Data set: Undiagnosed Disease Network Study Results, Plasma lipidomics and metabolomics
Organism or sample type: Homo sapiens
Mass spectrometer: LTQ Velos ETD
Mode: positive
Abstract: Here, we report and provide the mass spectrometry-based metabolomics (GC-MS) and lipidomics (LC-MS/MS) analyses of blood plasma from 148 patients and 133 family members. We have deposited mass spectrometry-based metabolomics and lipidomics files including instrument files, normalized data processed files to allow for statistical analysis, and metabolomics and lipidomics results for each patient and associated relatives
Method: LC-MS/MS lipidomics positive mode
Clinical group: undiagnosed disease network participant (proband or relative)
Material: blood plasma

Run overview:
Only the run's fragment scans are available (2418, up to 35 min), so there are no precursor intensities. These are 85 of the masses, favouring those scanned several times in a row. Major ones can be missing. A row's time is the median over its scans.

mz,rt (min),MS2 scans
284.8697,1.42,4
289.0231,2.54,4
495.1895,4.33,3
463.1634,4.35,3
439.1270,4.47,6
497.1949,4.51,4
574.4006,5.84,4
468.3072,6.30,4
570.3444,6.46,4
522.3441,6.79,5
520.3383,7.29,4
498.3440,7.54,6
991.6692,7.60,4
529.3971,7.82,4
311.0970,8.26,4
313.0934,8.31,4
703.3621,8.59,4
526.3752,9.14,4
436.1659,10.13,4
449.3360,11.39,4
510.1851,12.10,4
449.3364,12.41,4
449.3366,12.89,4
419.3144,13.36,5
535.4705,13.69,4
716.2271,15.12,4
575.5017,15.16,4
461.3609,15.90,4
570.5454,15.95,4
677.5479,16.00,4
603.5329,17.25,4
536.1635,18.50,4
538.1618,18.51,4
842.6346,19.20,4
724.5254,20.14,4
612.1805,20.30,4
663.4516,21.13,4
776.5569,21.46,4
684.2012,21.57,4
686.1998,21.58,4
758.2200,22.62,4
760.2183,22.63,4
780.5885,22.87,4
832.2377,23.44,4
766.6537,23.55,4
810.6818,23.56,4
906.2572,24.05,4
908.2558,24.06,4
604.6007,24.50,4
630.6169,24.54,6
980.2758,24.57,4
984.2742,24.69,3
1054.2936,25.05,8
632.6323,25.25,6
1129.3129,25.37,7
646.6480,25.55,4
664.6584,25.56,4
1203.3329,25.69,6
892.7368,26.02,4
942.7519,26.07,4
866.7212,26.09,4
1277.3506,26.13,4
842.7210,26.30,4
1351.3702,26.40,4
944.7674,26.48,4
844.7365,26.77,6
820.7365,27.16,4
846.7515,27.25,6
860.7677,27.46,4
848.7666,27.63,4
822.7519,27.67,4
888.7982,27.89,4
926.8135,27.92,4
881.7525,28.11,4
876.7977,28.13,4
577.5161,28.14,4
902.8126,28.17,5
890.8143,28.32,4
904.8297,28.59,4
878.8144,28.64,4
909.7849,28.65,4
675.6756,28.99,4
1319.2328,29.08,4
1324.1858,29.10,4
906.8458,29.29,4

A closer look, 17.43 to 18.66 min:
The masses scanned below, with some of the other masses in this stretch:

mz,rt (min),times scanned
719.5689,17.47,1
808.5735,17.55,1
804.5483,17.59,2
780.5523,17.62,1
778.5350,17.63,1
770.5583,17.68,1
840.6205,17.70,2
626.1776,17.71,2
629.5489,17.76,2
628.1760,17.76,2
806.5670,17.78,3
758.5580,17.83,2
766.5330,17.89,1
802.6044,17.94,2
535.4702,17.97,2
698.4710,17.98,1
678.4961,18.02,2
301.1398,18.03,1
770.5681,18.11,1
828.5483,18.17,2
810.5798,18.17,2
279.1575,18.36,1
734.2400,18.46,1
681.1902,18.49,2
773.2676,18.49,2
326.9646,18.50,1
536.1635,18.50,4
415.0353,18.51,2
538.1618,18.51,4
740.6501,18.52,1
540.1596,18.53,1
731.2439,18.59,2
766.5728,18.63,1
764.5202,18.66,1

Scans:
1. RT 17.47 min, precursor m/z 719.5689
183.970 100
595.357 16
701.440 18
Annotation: Best ion formula, uncertain: C39H80N2O7P+. This scan alone may not settle the call. Some main peaks are unassigned, so the spectrum may be mixed.

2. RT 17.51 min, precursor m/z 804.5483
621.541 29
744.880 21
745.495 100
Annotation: Best ion formula, uncertain: C44H80NNaO8P+.

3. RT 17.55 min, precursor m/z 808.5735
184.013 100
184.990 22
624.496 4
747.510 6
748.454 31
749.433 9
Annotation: Best ion formula, uncertain: C46H81NO8P+. The selected precursor is its M+2 isotope peak.

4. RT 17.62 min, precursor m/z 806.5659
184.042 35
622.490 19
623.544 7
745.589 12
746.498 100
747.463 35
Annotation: Best ion formula, uncertain: C46H81NO8P+. This scan alone may not settle the call. Some main peaks are unassigned, so the spectrum may be mixed.

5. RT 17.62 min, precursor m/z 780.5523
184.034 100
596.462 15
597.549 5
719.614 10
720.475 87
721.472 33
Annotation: Best ion formula, uncertain: C44H79NO8P+. This scan alone may not settle the call.

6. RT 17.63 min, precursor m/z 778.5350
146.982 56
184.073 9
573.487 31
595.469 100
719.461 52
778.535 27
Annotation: Best ion formula, uncertain: C42H78NNaO8P+. Likely class: Glycerophospholipids.
Peak assignments:
146.982 C2H5NaO4P+
573.487 C37H65O4+
719.461 C39H69NaO8P+ (loss of C3H9N)
778.535 C42H78NNaO8P+ precursor

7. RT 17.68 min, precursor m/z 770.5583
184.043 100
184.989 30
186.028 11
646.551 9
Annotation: Best ion formula, uncertain: C43H79NO8P+. The selected precursor is its M+2 isotope peak.

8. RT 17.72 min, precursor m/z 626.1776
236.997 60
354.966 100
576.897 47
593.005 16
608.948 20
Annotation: Reads as siloxane background ion. This scan alone may not settle the call.

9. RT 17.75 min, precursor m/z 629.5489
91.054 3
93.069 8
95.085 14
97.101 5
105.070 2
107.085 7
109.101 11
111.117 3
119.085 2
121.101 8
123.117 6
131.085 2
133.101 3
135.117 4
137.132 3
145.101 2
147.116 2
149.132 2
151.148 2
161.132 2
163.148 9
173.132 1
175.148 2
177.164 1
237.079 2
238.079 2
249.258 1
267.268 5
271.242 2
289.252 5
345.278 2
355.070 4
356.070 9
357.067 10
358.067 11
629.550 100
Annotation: Best ion formula, uncertain: C41H73O4+. This scan alone may not settle the call.
Peak assignments:
91.054 C7H7+
93.069 C7H9+
95.085 C7H11+
97.101 C7H13+
105.070 C8H9+
107.085 C8H11+
109.101 C8H13+
111.117 C8H15+
119.085 C9H11+
121.101 C9H13+
123.117 C9H15+
131.085 C10H11+
133.101 C10H13+
135.117 C10H15+
137.132 C10H17+
145.101 C11H13+
147.116 C11H15+
149.132 C11H17+
151.148 C11H19+
161.132 C12H17+
163.148 C12H19+
173.132 C13H17+
175.148 C13H19+
177.164 C13H21+
249.258 C18H33+
267.268 C18H35O+
271.242 C20H31+
289.252 C20H33O+
345.278 C23H37O2+
629.550 C41H73O4+ precursor

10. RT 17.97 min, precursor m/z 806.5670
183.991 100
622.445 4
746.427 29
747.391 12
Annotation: Best ion formula, uncertain: C46H81NO8P+.
Peak assignments:
183.991 C7H5O4P+•
622.445 C32H65NO8P+ (loss of C14H16)

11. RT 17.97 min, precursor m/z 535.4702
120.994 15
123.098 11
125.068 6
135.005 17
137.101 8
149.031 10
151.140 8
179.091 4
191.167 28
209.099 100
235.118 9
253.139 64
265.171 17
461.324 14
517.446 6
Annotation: Composition C34H63O4+; not identified further. This scan alone may not settle the call. Some main peaks are unassigned, so the spectrum may be mixed.

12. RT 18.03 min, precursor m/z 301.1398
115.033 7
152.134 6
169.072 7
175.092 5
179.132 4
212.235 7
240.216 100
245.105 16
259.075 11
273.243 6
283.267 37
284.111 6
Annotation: Composition C16H22NaO4+; not identified further. Another ion of the same compound would help confirm this.

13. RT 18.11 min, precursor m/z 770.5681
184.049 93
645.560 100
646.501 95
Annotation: Best ion formula, uncertain: C43H81NO8P+.

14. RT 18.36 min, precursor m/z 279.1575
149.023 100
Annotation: Best ion formula, uncertain: C16H23O4+. Likely class: Benzene and substituted derivatives.
Ranked candidates for C16H22O4 [M+H]+:
Diisobutyl phthalate, CC(C)COC(=O)c1ccccc1C(=O)OCC(C)C 0.19
Dibutyl phthalate, CCCCOC(=O)c1ccccc1C(=O)OCCCC 0.04
not listed 0.77
Peak assignments:
149.023 C8H5O3+ (loss of C8H18O)

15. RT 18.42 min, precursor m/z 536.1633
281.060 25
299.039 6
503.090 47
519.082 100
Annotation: Reads as siloxane background ion. This scan alone may not settle the call.

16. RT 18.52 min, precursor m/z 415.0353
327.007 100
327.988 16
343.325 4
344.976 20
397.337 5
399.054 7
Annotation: Reads as inorganic or metal-containing ion. This scan alone may not settle the call.

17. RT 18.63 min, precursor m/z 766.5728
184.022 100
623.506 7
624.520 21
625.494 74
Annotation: Best ion formula, uncertain: C44H81NO7P+. This scan alone may not settle the call. Some main peaks are unassigned, so the spectrum may be mixed.

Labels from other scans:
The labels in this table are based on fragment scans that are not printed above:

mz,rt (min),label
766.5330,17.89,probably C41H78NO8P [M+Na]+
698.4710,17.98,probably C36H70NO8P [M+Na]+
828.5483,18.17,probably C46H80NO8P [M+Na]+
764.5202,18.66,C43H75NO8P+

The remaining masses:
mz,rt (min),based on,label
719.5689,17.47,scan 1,tentatively C39H80N2O7P+ (the spectrum may be mixed)
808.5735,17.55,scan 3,perhaps an isotope peak of C46H81NO8P+
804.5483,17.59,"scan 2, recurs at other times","tentatively C44H80NNaO8P+ (perhaps background, or a peak's tail)"
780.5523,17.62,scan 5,tentatively C44H79NO8P+
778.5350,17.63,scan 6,tentatively C42H78NNaO8P+
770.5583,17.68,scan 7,perhaps an isotope peak of C43H79NO8P+
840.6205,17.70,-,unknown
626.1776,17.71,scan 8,probably a siloxane background ion
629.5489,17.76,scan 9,tentatively C41H73O4+
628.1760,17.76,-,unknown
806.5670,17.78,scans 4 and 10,tentatively C46H81NO8P+ (the spectrum may be mixed)
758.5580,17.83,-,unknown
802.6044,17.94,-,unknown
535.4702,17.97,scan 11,probably C34H63O4+ (the spectrum may be mixed)
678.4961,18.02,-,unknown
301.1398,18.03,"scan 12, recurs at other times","probably C16H22NaO4+ (perhaps background, or a peak's tail)"
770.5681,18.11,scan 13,tentatively C43H81NO8P+
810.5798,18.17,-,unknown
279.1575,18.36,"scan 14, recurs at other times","tentatively C16H23O4+ (perhaps background, or a peak's tail)"
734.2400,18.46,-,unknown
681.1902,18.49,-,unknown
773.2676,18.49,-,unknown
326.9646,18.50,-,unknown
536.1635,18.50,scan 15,probably a siloxane background ion
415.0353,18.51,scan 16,probably an inorganic or metal-containing ion
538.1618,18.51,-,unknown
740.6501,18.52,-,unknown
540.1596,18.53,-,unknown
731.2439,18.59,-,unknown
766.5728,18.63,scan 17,tentatively C44H81NO7P+ (the spectrum may be mixed)